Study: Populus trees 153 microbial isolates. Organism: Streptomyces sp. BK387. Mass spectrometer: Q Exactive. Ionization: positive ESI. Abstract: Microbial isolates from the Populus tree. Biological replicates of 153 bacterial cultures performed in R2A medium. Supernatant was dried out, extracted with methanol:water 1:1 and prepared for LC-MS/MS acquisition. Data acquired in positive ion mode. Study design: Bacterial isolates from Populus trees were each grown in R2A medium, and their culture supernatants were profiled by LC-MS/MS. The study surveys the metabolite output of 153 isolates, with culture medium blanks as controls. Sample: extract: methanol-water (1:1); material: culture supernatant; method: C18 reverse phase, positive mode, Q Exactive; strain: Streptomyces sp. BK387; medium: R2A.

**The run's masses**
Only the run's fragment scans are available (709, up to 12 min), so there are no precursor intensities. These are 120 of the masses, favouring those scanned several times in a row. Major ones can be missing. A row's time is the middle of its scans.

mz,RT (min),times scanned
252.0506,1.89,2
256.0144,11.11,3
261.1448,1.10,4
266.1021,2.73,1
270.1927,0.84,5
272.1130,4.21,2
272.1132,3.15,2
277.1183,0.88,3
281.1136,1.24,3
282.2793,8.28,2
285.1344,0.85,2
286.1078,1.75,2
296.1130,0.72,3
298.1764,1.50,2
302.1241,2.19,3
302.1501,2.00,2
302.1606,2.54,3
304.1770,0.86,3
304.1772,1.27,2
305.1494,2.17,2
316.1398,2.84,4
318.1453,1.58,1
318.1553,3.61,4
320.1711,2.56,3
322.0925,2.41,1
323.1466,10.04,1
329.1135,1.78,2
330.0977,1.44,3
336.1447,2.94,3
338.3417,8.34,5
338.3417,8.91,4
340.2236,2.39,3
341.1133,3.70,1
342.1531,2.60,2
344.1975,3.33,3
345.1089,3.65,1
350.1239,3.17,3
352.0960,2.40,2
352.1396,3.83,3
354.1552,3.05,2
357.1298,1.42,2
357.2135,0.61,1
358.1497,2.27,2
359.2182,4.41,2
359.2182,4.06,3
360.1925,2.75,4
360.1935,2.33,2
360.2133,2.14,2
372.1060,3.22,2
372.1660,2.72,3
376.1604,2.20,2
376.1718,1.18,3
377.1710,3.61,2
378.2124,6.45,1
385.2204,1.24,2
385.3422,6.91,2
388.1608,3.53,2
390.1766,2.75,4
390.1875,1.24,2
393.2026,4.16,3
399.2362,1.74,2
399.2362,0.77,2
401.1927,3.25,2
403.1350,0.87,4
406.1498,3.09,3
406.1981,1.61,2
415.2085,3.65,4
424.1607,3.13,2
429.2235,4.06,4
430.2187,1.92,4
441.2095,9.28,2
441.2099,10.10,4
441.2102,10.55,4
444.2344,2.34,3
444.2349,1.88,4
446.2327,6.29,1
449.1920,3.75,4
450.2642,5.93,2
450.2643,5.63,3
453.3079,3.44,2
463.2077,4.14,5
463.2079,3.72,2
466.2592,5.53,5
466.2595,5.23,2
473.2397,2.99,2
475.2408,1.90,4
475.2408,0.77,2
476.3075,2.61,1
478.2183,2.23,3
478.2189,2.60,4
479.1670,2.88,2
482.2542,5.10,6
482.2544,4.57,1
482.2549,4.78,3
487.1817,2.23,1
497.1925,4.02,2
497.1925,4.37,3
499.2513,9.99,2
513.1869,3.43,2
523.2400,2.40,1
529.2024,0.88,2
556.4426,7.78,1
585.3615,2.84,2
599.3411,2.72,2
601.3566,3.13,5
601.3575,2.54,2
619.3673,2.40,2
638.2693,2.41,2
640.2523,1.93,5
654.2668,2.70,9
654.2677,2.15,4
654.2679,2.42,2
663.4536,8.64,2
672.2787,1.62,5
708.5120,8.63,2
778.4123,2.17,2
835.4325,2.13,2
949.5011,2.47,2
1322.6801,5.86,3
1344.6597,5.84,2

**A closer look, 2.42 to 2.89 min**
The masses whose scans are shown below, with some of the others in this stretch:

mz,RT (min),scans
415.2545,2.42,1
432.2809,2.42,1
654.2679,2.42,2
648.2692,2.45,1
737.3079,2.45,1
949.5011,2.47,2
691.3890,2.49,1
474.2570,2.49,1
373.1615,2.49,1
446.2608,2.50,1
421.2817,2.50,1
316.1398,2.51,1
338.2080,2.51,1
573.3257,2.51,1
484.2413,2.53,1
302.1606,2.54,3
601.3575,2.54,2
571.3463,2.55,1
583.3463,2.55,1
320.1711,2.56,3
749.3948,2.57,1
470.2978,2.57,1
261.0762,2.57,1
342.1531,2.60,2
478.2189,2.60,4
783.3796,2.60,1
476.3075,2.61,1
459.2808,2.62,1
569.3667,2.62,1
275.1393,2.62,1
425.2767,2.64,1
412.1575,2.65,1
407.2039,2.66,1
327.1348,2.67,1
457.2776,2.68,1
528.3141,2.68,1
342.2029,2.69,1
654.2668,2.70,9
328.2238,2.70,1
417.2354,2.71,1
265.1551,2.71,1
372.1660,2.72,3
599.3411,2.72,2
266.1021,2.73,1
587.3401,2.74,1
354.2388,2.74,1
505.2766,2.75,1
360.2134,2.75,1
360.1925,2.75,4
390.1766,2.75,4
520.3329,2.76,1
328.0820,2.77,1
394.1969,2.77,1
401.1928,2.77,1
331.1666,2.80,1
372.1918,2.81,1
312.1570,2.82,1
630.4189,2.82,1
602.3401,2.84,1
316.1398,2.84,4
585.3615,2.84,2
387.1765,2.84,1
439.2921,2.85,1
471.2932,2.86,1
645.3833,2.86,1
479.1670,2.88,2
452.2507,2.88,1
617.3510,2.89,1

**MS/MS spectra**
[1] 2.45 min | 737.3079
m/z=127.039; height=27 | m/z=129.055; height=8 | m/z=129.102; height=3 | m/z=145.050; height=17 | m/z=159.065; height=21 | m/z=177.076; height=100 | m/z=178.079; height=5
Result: Tentative composition C29H53O21+. (p = 0.77).
Peaks: 127.039 C6H7O3+; 129.055 C6H9O3+; 145.050 C6H9O4+; 159.065 C7H11O4+; 177.076 C7H13O5+

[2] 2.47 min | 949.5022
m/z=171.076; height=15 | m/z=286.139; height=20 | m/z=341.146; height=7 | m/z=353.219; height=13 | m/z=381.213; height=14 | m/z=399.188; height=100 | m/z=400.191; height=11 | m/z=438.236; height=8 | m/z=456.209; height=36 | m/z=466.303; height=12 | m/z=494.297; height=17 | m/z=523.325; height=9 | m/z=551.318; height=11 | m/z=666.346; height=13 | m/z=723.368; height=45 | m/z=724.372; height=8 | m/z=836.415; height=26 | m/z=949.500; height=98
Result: Tentative composition C43H69N10O14+. (p = 0.53).
Peaks: 171.076 C7H11N2O3+; 286.139 C12H20N3O5+; 836.415 C37H58N9O13+; 949.500 C43H69N10O14+ precursor

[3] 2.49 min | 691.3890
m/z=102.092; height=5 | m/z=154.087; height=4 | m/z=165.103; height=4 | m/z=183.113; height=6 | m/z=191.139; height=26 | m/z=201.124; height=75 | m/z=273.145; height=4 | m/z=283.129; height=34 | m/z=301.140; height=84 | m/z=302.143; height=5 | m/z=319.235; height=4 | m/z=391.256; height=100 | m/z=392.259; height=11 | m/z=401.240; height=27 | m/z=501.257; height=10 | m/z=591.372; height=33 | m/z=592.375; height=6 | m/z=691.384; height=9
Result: Tentative composition C30H55N6O12+. This scan alone may not settle the call. (p = 0.68).
Peaks: 102.092 C5H12NO+; 165.103 C9H13N2O+; 183.113 C9H15N2O2+; 191.139 C8H19N2O3+; 201.124 C9H17N2O3+; 273.145 C12H21N2O5+; 283.129 C13H19N2O5+; 301.140 C13H21N2O6+; 319.235 C14H31N4O4+; 391.256 C17H35N4O6+; 501.257 C22H37N4O9+; 591.372 C26H51N6O9+; 691.384 C30H55N6O12+ precursor

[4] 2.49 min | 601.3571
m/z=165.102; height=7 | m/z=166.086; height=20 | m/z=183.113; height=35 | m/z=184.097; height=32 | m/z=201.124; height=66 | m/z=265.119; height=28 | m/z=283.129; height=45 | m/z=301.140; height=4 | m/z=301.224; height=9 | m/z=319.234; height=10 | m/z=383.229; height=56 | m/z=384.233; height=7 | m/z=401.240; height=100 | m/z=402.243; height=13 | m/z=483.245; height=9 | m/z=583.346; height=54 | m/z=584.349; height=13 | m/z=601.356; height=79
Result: Ion C27H49N6O9+, likely [M+H]+ of C27H48N6O9; structure open. (p = 1.00).
Peaks: 165.102 C9H13N2O+; 166.086 C9H12NO2+; 183.113 C9H15N2O2+; 184.097 C9H14NO3+; 201.124 C9H17N2O3+; 265.119 C13H17N2O4+; 283.129 C13H19N2O5+; 301.224 C14H29N4O3+; 319.234 C14H31N4O4+; 401.240 C18H33N4O6+; 483.245 C22H35N4O8+; 583.346 C27H47N6O8+ (H2O lost); 601.356 C27H49N6O9+ precursor

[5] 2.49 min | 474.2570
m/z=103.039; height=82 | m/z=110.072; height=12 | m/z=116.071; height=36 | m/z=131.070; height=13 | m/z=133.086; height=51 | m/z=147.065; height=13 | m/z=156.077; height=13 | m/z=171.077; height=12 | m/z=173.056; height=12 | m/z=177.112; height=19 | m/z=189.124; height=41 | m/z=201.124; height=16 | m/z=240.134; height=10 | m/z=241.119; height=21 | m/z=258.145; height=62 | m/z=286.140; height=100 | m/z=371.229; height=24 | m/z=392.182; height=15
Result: Ion C20H36N5O8+, likely [M+H]+ of C20H35N5O8; structure open. (p = 0.84).
Peaks: 103.039 C4H7O3+; 110.072 C5H8N3+; 116.071 C5H10NO2+; 131.070 C6H11O3+; 133.086 C6H13O3+; 147.065 C6H11O4+; 156.077 C6H10N3O2+; 171.077 C7H11N2O3+; 173.056 C6H9N2O4+; 177.112 C8H17O4+; 189.124 C8H17N2O3+; 201.124 C9H17N2O3+; 240.134 C11H18N3O3+; 241.119 C11H17N2O4+; 258.145 C11H20N3O4+; 286.140 C12H20N3O5+; 371.229 C17H31N4O5+; 392.182 C19H26N3O6+

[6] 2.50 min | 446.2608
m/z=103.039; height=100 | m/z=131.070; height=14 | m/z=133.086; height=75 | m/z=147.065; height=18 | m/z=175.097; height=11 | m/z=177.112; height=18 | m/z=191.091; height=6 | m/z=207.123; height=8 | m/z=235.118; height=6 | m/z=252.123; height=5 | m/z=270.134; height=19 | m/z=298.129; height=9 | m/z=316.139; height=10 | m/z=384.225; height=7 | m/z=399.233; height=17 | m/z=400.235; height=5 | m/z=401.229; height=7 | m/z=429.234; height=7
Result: Tentative composition C19H36N5O7+. This scan alone may not settle the call. (p = 0.79).
Peaks: 103.039 C4H7O3+; 131.070 C6H11O3+; 133.086 C6H13O3+; 147.065 C6H11O4+; 175.097 C8H15O4+; 177.112 C8H17O4+; 191.091 C8H15O5+; 207.123 C9H19O5+; 235.118 C10H19O6+; 252.123 C13H18NO4+; 270.134 C13H20NO5+; 298.129 C14H20NO6+; 316.139 C14H22NO7+; 384.225 C17H30N5O5+ (C2H6O2 lost); 429.234 C19H33N4O7+ (NH3 lost)

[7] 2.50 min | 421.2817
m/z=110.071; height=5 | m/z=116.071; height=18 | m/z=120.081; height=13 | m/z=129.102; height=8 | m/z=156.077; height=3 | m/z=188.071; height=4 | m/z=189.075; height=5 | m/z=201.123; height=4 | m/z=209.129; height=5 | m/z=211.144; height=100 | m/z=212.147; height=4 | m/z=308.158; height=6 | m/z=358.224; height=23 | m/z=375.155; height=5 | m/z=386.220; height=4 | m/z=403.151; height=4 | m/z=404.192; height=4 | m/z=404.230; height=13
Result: Tentative composition C22H37N4O4+. This scan alone may not settle the call. (p = 0.73).
Peaks: 110.071 C5H8N3+; 116.071 C5H10NO2+; 120.081 C8H10N+; 129.102 C6H13N2O+; 209.129 C11H17N2O2+; 211.144 C11H19N2O2+; 358.224 C21H30N2O3+•

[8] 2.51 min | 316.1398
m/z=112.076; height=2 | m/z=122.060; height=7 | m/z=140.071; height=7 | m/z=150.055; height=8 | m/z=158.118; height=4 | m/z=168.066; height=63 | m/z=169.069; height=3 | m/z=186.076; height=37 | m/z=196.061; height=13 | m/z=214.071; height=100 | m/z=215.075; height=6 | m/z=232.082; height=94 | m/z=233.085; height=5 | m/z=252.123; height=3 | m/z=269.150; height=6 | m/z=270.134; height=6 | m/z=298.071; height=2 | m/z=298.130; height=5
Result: Ion C14H22NO7+, likely [M+H]+ of C14H21NO7; structure open. (p = 0.74). Class: Carboxylic acids and derivatives.
Peaks: 122.060 C7H8NO+; 140.071 C7H10NO2+; 150.055 C8H8NO2+; 168.066 C8H10NO3+; 186.076 C8H12NO4+; 196.061 C9H10NO4+; 214.071 C9H12NO5+; 232.082 C9H14NO6+ (C5H8O lost); 270.134 C13H20NO5+ (CH2O2 lost); 298.130 C14H20NO6+ (H2O lost)

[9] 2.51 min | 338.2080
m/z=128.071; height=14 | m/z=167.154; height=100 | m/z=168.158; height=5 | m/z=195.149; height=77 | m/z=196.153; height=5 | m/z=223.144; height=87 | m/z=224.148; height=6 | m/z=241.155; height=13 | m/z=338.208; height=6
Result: Ion C17H28N3O4+, likely [M+H]+ of C17H27N3O4; structure open. (p = 0.89). Class: Carboxylic acids and derivatives.
Peaks: 128.071 C6H10NO2+; 167.154 C10H19N2+; 195.149 C11H19N2O+; 223.144 C12H19N2O2+; 241.155 C12H21N2O3+ (C5H7NO lost); 338.208 C17H28N3O4+ precursor

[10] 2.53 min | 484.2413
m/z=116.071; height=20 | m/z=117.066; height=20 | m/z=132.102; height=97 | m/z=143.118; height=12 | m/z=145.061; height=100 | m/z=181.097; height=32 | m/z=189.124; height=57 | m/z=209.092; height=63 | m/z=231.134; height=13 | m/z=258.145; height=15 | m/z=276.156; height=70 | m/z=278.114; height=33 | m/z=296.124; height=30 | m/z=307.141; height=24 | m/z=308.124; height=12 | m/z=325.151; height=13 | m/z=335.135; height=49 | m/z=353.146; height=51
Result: Ion C21H34N5O8+, likely [M+H]+ of C21H33N5O8; structure open. (p = 0.79).
Peaks: 116.071 C5H10NO2+; 117.066 C4H9N2O2+; 132.102 C6H14NO2+; 143.118 C7H15N2O+; 145.061 C5H9N2O3+; 181.097 C9H13N2O2+; 189.124 C8H17N2O3+; 209.092 C10H13N2O3+; 231.134 C10H19N2O4+; 258.145 C11H20N3O4+; 276.156 C11H22N3O5+; 278.114 C13H16N3O4+; 296.124 C13H18N3O5+; 307.141 C14H19N4O4+; 308.124 C14H18N3O5+; 325.151 C14H21N4O5+; 335.135 C15H19N4O5+; 353.146 C15H21N4O6+

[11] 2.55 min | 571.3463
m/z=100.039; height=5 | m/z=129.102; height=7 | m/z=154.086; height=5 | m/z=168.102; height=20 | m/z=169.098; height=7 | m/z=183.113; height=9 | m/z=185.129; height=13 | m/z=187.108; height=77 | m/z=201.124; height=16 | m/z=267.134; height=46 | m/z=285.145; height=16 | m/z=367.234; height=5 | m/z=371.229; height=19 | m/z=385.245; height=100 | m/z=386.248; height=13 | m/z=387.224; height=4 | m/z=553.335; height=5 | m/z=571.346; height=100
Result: Ion C26H47N6O8+, likely [M+H]+ of C26H46N6O8; structure open. (p = 0.99). Class: Macrolactams.
Peaks: 100.039 C4H6NO2+; 129.102 C6H13N2O+; 154.086 C8H12NO2+; 168.102 C9H14NO2+; 169.098 C8H13N2O2+; 183.113 C9H15N2O2+; 185.129 C9H17N2O2+; 187.108 C8H15N2O3+; 201.124 C9H17N2O3+; 267.134 C13H19N2O4+; 285.145 C13H21N2O5+; 371.229 C17H31N4O5+; 385.245 C18H33N4O5+; 387.224 C17H31N4O6+; 553.335 C26H45N6O7+ (H2O lost); 571.346 C26H47N6O8+ precursor

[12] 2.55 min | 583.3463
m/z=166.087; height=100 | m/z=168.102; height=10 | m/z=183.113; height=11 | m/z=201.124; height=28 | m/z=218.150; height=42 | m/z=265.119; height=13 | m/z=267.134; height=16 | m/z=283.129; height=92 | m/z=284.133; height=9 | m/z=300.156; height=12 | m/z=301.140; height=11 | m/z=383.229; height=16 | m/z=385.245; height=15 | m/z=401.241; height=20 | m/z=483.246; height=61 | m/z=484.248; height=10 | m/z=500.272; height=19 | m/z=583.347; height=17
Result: Ion C27H47N6O8+, likely [M+H]+ of C27H46N6O8; structure open. (p = 0.90). Class: Macrolactams.
Peaks: 166.087 C9H12NO2+; 168.102 C9H14NO2+; 183.113 C9H15N2O2+; 201.124 C9H17N2O3+; 218.150 C9H20N3O3+; 265.119 C13H17N2O4+; 267.134 C13H19N2O4+; 300.156 C13H22N3O5+; 383.229 C18H31N4O5+; 385.245 C18H33N4O5+; 401.241 C18H33N4O6+; 483.246 C22H35N4O8+; 500.272 C22H38N5O8+ (C5H9N lost); 583.347 C27H47N6O8+ precursor

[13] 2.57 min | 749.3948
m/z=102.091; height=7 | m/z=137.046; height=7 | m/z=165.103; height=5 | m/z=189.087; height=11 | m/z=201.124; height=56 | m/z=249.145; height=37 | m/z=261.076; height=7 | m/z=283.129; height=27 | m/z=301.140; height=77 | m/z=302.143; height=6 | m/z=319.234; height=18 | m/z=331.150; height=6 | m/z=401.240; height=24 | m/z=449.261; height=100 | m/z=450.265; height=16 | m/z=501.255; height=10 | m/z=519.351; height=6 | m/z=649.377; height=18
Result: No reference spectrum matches. No confident formula. Low-mass fragments fit 165.103 C9H13N2O+, 137.046 C5H5N4O+, 102.091 C5H12NO+.

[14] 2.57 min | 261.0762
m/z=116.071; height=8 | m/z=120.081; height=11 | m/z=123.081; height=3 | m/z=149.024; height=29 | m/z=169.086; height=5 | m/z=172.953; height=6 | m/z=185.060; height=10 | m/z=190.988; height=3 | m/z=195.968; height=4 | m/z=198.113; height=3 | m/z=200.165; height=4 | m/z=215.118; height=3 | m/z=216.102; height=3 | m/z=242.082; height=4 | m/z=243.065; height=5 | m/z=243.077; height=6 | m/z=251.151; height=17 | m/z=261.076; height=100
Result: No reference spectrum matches. No confident formula. Losses from the precursor: H2O to 243.065. Low-mass fragments fit 123.081 C8H11O+, 116.071 C5H10NO2+.

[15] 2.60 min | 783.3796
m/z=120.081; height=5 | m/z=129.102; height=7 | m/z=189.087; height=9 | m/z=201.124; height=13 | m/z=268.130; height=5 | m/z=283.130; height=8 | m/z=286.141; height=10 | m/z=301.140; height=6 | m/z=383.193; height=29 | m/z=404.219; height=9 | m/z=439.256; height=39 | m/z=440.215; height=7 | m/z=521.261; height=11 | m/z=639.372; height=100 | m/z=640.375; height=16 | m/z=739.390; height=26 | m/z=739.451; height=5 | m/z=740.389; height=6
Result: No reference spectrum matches. No confident formula. Losses from the precursor: CO2 to 739.390. Low-mass fragments fit 129.102 C6H13N2O+.

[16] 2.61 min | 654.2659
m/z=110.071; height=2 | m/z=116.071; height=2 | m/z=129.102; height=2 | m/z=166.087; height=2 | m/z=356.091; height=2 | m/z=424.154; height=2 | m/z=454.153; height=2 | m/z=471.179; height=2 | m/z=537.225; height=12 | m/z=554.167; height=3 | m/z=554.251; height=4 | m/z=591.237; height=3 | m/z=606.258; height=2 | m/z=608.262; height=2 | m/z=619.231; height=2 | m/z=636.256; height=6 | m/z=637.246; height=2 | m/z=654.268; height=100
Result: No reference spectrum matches. No confident formula. Losses from the precursor: H2O to 636.256, H2O + NH3 to 619.231, CH2O2 to 608.262. Low-mass fragments fit 166.087 C9H12NO2+, 129.102 C6H13N2O+, 116.071 C5H10NO2+, 110.071 C5H8N3+.

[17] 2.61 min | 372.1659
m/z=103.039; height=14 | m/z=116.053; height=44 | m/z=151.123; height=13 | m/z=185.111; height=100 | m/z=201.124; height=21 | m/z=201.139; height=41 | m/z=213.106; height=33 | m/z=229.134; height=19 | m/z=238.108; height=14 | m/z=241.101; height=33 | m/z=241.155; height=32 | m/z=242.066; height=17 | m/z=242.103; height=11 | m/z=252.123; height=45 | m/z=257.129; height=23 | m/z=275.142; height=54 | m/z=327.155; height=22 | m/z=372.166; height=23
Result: The ion is C17H26NO8+. This scan alone may not settle the call. Some main peaks are unassigned, so the spectrum may be mixed.

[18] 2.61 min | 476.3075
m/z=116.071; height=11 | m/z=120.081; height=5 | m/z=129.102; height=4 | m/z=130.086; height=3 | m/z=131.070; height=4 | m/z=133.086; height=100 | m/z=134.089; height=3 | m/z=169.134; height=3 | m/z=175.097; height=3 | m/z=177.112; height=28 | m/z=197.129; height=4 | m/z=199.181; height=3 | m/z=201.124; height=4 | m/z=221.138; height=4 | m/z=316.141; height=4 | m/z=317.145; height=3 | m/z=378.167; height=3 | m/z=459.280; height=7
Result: Likely decaethylene glycol, OCCOCCOCCOCCOCCOCCOCCOCCOCCOCCO or a close isomer (C20H42O11, [M+NH4]+). (p = 0.81).
Candidates for C20H42O11 [M+NH4]+, with the chance of each: decaethylene glycol, OCCOCCOCCOCCOCCOCCOCCOCCOCCOCCO (0.37); other (0.63)
Peaks: 131.070 C6H11O3+; 133.086 C6H13O3+; 177.112 C8H17O4+; 459.280 C20H43O11+ (NH3 lost)

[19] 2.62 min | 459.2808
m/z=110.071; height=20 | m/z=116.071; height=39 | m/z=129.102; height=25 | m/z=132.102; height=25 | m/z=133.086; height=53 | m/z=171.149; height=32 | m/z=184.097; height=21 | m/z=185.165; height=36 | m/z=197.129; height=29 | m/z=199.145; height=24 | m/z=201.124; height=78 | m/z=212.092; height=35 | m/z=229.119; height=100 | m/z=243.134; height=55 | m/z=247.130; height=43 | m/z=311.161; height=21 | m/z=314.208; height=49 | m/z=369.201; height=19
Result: Comes out with scan 18, and together they fit one molecule, C20H42O11, as [M+NH4]+ there and [M+H]+ here. Without that clue: Tentative composition C21H39N4O7+. (p = 0.54).
Peaks: 110.071 C5H8N3+; 116.071 C5H10NO2+; 129.102 C6H13N2O+; 132.102 C6H14NO2+; 133.086 C6H13O3+; 171.149 C9H19N2O+; 184.097 C9H14NO3+; 185.165 C10H21N2O+; 197.129 C10H17N2O2+; 199.145 C10H19N2O2+; 201.124 C9H17N2O3+; 212.092 C10H14NO4+; 229.119 C10H17N2O4+; 243.134 C11H19N2O4+; 247.130 C10H19N2O5+; 311.161 C15H23N2O5+; 314.208 C15H28N3O4+; 369.201 C18H29N2O6+ (C3H10N2O lost)

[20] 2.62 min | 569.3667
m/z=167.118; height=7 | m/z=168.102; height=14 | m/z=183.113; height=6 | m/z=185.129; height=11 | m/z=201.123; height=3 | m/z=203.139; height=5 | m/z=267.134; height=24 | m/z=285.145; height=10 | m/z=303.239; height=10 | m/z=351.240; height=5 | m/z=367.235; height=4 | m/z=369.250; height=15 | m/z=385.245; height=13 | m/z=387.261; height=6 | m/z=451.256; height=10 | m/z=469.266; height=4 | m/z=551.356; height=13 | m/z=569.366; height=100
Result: Ion C27H49N6O7+, likely [M+H]+ of C27H48N6O7; structure open. (p = 0.94).
Peaks: 167.118 C9H15N2O+; 168.102 C9H14NO2+; 183.113 C9H15N2O2+; 185.129 C9H17N2O2+; 201.123 C9H17N2O3+; 203.139 C9H19N2O3+; 267.134 C13H19N2O4+; 285.145 C13H21N2O5+; 303.239 C14H31N4O3+; 351.240 C18H31N4O3+; 367.235 C18H31N4O4+; 369.250 C18H33N4O4+; 385.245 C18H33N4O5+; 387.261 C18H35N4O5+; 451.256 C22H35N4O6+; 469.266 C22H37N4O7+; 551.356 C27H47N6O6+ (H2O lost); 569.366 C27H49N6O7+ precursor

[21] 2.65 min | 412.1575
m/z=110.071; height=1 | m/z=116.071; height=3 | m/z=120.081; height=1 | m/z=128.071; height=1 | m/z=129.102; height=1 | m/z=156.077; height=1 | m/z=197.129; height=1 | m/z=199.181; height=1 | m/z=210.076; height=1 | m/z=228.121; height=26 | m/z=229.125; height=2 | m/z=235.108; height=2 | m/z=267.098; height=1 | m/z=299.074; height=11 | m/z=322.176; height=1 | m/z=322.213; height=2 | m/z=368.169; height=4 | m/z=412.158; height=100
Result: Ion C17H27NNaO9+, likely [M+Na]+ of C17H27NO9; structure open. This ion alone may not settle the call. (p = 0.89).
Peaks: 116.071 C5H10NO2+; 120.081 C8H10N+; 228.121 C9H19NNaO4+; 299.074 C11H16NaO8+; 368.169 C16H27NNaO7+ (CO2 lost); 412.158 C17H27NNaO9+ precursor

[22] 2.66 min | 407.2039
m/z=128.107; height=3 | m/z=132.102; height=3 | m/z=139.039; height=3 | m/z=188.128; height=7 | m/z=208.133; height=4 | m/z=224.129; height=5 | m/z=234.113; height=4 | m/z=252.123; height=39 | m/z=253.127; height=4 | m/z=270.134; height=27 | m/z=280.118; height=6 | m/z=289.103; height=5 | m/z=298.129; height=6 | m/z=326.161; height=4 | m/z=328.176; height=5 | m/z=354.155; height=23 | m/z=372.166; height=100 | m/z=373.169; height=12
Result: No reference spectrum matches. No confident formula.

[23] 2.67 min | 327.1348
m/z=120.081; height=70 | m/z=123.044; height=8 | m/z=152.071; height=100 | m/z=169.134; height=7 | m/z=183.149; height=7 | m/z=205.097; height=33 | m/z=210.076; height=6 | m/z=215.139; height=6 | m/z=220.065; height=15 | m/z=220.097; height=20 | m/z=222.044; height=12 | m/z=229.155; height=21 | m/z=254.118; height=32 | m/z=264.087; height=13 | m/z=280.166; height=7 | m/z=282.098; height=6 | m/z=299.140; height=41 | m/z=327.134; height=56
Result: Ion C18H19N2O4+, likely [M+H]+ of C18H18N2O4; structure open. (p = 0.87). Class: Carboxylic acids and derivatives.
Candidates for C18H18N2O4 [M+H]+, with the chance of each: O=C1NC(Cc2ccc(O)c(O)c2)C(=O)NC1Cc1ccccc1 (0.43); other (0.57)
Peaks: 120.081 C8H10N+; 123.044 C7H7O2+; 152.071 C8H10NO2+; 205.097 C11H13N2O2+; 210.076 C10H12NO4+; 220.097 C12H14NO3+; 254.118 C16H16NO2+ (C2H3NO2 lost); 299.140 C17H19N2O3+ (CO lost); 327.134 C18H19N2O4+ precursor

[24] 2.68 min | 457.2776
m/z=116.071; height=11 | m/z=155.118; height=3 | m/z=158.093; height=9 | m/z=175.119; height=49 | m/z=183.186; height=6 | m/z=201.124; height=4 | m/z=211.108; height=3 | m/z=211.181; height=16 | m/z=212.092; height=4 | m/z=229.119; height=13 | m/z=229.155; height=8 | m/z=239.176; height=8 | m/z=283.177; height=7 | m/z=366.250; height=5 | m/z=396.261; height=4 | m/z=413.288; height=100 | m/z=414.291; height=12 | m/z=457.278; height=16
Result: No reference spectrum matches. Formula candidates: C20H37N6O6+ 0.13. Losses from the precursor: CO2 to 413.288. Low-mass fragments fit 158.093 C6H12N3O2+, 116.071 C5H10NO2+.

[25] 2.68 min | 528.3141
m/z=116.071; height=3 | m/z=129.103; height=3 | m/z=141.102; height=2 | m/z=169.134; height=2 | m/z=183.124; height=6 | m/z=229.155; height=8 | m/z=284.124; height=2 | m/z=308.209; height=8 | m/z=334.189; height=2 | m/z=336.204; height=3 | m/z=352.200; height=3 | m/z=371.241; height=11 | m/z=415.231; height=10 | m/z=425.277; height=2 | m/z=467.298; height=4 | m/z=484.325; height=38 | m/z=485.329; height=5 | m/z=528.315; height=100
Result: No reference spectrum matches. No confident formula. Losses from the precursor: CO2 to 484.325. Low-mass fragments fit 169.134 C9H17N2O+, 141.102 C7H13N2O+, 129.103 C6H13N2O+, 116.071 C5H10NO2+.

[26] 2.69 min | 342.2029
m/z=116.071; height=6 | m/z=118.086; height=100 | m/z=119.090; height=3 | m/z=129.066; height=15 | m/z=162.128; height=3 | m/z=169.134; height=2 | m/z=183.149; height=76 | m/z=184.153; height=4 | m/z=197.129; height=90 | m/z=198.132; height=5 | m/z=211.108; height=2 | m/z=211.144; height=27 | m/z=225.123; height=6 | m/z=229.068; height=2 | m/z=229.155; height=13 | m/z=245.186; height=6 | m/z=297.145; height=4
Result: Tentative composition C16H28N3O5+. This scan alone may not settle the call. (p = 0.82).
Peaks: 116.071 C5H10NO2+; 118.086 C5H12NO2+; 129.066 C5H9N2O2+; 183.149 C10H19N2O+; 197.129 C10H17N2O2+; 211.144 C11H19N2O2+; 225.123 C11H17N2O3+; 229.155 C11H21N2O3+; 245.186 C12H25N2O3+ (C4H3NO2 lost)

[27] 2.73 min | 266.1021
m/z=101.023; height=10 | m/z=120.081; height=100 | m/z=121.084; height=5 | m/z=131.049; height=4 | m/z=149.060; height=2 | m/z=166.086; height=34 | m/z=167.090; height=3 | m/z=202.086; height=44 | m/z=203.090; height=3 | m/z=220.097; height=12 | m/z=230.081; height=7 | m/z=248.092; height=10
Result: [M+H]+ of C13H15NO5, probably N-succinyl-phenylalanine, O=C(O)CCC(=O)NC(Cc1ccccc1)C(=O)O. (p = 0.74).
Candidates for C13H15NO5 [M+H]+, with the chance of each: N-succinyl-phenylalanine, O=C(O)CCC(=O)NC(Cc1ccccc1)C(=O)O (0.74); other (0.26)
Peaks: 101.023 C4H5O3+ (*C(=O)CCC(=O)O); 120.081 C8H10N+ phenylalanine immonium; 166.086 C9H12NO2+ (*NC(Cc1ccccc1)C(=O)O); 202.086 C12H12NO2+ (CH2O2 + H2O lost); 220.097 C12H14NO3+ (CH2O2 lost); 230.081 C13H12NO3+ (2 H2O lost); 248.092 C13H14NO4+ (H2O lost)

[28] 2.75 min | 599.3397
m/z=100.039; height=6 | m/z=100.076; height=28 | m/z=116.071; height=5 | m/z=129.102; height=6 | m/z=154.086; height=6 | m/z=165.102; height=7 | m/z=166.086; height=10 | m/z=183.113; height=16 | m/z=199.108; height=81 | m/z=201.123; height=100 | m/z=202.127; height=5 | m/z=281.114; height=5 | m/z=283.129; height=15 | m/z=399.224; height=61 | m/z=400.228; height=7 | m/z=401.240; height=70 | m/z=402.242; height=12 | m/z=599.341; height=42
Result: Ion C27H47N6O9+, likely [M+H]+ of C27H46N6O9; structure open. (p = 0.94). Class: Macrolactams.
Candidates for C27H46N6O9 [M+H]+, with the chance of each: O=C1CCC(=O)N(O)CCCCCNC(=O)CCC(=O)N(O)CCCCCNC(=O)CCC(=O)N(O)CCCC=CN1 (in silico) (0.13); other (0.87)
Peaks: 100.039 C4H6NO2+; 100.076 C5H10NO+; 116.071 C5H10NO2+; 129.102 C6H13N2O+; 154.086 C8H12NO2+; 165.102 C9H13N2O+; 166.086 C9H12NO2+; 183.113 C9H15N2O2+; 199.108 C9H15N2O3+; 201.123 C9H17N2O3+; 399.224 C18H31N4O6+; 401.240 C18H33N4O6+; 599.341 C27H47N6O9+ precursor

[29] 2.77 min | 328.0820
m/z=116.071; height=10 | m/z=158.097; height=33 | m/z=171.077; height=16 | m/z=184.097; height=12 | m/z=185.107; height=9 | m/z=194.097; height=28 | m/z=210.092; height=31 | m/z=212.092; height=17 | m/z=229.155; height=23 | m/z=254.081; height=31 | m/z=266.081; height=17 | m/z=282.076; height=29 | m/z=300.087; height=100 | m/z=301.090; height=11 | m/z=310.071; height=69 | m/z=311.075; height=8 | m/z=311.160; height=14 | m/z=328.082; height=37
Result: Ion C17H14NO6+, likely [M+H]+ of C17H13NO6; structure open. (p = 0.87).
Peaks: 194.097 C14H12N+; 210.092 C14H12NO+; 254.081 C15H12NO3+ (C2H2O3 lost); 266.081 C16H12NO3+ (CH2O3 lost); 282.076 C16H12NO4+ (CH2O2 lost); 300.087 C16H14NO5+ (CO lost); 310.071 C17H12NO5+ (H2O lost); 328.082 C17H14NO6+ precursor

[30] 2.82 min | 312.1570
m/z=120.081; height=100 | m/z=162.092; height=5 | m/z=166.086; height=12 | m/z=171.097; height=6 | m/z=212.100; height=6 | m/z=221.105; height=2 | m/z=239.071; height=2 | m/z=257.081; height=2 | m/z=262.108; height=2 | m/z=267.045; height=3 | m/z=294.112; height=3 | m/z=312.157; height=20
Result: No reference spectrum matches. Formula candidates: C12H27NO6P+ 0.13. Low-mass fragments fit 120.081 C8H10N+.

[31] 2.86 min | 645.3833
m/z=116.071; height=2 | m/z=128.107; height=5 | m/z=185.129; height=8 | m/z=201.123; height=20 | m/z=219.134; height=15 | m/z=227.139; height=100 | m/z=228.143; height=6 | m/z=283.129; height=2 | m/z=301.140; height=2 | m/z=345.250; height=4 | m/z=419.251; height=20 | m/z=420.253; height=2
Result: Ion C29H53N6O10+, likely [M+H]+ of C29H52N6O10; structure open. (p = 0.97). Class: Fatty Acyls.
Candidates for C29H52N6O10 [M+H]+, with the chance of each: CC(=O)NCCCCCNC(=O)CCC(=O)N(O)CCCCCNC(=O)CCC(=O)N(O)CCCCCNC(=O)CCC(=O)O (in silico) (0.22); CC(=O)N(O)CCCCCNC(=O)CCC(=O)N(O)CCCCCNC(=O)CCC(=O)N(O)CCCCCNC(=O)CCC=O (0.05); other (0.73)
Peaks: 128.107 C7H14NO+; 185.129 C9H17N2O2+; 201.123 C9H17N2O3+; 219.134 C9H19N2O4+; 227.139 C11H19N2O3+; 419.251 C18H35N4O7+

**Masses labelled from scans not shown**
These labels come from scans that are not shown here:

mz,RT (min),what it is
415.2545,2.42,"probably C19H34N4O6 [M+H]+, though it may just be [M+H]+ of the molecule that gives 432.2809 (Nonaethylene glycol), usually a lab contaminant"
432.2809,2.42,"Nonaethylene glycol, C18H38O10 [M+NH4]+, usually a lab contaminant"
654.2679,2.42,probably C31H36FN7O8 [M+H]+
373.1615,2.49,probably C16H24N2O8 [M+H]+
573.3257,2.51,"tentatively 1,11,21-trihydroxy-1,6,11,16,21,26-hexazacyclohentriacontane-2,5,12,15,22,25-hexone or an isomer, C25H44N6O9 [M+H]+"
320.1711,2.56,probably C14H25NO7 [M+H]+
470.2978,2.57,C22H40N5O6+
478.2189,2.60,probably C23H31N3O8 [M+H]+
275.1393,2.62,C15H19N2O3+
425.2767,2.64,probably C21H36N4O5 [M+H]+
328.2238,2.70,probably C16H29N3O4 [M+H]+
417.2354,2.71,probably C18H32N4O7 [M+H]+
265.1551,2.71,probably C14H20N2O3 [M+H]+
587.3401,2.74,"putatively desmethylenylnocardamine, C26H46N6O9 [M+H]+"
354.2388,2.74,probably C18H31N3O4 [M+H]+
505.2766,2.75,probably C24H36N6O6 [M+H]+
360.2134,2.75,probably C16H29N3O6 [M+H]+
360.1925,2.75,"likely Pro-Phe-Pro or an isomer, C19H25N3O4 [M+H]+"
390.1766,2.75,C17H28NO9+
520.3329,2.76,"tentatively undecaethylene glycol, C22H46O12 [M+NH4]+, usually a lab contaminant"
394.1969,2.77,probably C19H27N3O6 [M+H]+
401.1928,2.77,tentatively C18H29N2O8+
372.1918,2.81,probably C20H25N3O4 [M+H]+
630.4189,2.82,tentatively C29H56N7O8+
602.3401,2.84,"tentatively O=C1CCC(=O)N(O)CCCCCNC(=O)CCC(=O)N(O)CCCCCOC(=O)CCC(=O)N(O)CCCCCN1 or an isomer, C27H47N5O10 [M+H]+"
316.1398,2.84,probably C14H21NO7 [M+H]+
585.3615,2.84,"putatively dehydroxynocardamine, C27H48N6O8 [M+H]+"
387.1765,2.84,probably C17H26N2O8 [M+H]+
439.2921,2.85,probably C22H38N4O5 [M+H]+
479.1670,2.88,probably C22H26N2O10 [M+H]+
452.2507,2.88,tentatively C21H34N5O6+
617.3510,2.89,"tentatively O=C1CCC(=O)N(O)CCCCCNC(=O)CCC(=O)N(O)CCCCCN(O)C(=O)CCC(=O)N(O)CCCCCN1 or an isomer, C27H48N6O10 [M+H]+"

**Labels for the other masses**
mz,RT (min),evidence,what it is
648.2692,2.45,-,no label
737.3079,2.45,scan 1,tentatively C29H53O21+
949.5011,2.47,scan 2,tentatively C43H69N10O14+
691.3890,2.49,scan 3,tentatively C30H55N6O12+
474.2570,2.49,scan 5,probably C20H35N5O8 [M+H]+
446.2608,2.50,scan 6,tentatively C19H36N5O7+
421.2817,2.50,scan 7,tentatively C22H37N4O4+
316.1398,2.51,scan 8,probably C14H21NO7 [M+H]+
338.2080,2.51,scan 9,probably C17H27N3O4 [M+H]+
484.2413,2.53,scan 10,probably C21H33N5O8 [M+H]+
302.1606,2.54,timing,probably [M+H-H2O]+ of the molecule that gives 320.1711 (C14H25NO7)
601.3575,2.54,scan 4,probably C27H48N6O9 [M+H]+
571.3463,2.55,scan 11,probably C26H46N6O8 [M+H]+
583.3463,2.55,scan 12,probably C27H46N6O8 [M+H]+
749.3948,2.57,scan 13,no label
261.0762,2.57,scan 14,no label
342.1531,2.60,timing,probably [M+Na]+ of the molecule that gives 320.1711 (C14H25NO7)
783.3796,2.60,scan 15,no label
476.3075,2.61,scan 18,"likely decaethylene glycol or an isomer, C20H42O11 [M+NH4]+, usually a lab contaminant"
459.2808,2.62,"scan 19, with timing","tentatively C21H39N4O7+, though it may just be [M+H]+ of the molecule that gives 476.3075 (likely decaethylene glycol or an isomer), usually a lab contaminant"
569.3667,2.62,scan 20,probably C27H48N6O7 [M+H]+
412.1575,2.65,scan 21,probably C17H27NO9 [M+Na]+
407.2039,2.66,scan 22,no label
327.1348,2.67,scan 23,probably C18H18N2O4 [M+H]+
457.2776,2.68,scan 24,no label
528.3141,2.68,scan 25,no label
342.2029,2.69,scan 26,tentatively C16H28N3O5+
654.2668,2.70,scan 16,no label
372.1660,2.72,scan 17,probably C17H26NO8+ (the spectrum may be mixed)
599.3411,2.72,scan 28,probably C27H46N6O9 [M+H]+
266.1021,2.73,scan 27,"likely N-succinyl-phenylalanine, C13H15NO5 [M+H]+"
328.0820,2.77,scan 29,probably C17H13NO6 [M+H]+
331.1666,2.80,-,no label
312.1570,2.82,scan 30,no label
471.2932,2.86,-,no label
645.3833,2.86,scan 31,probably C29H52N6O10 [M+H]+

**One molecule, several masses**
- At 2.56 min, 3 masses probably come from one molecule, C14H25NO7: 320.1711 [M+H]+, 342.1531 [M+Na]+ and 302.1606 [M+H-H2O]+.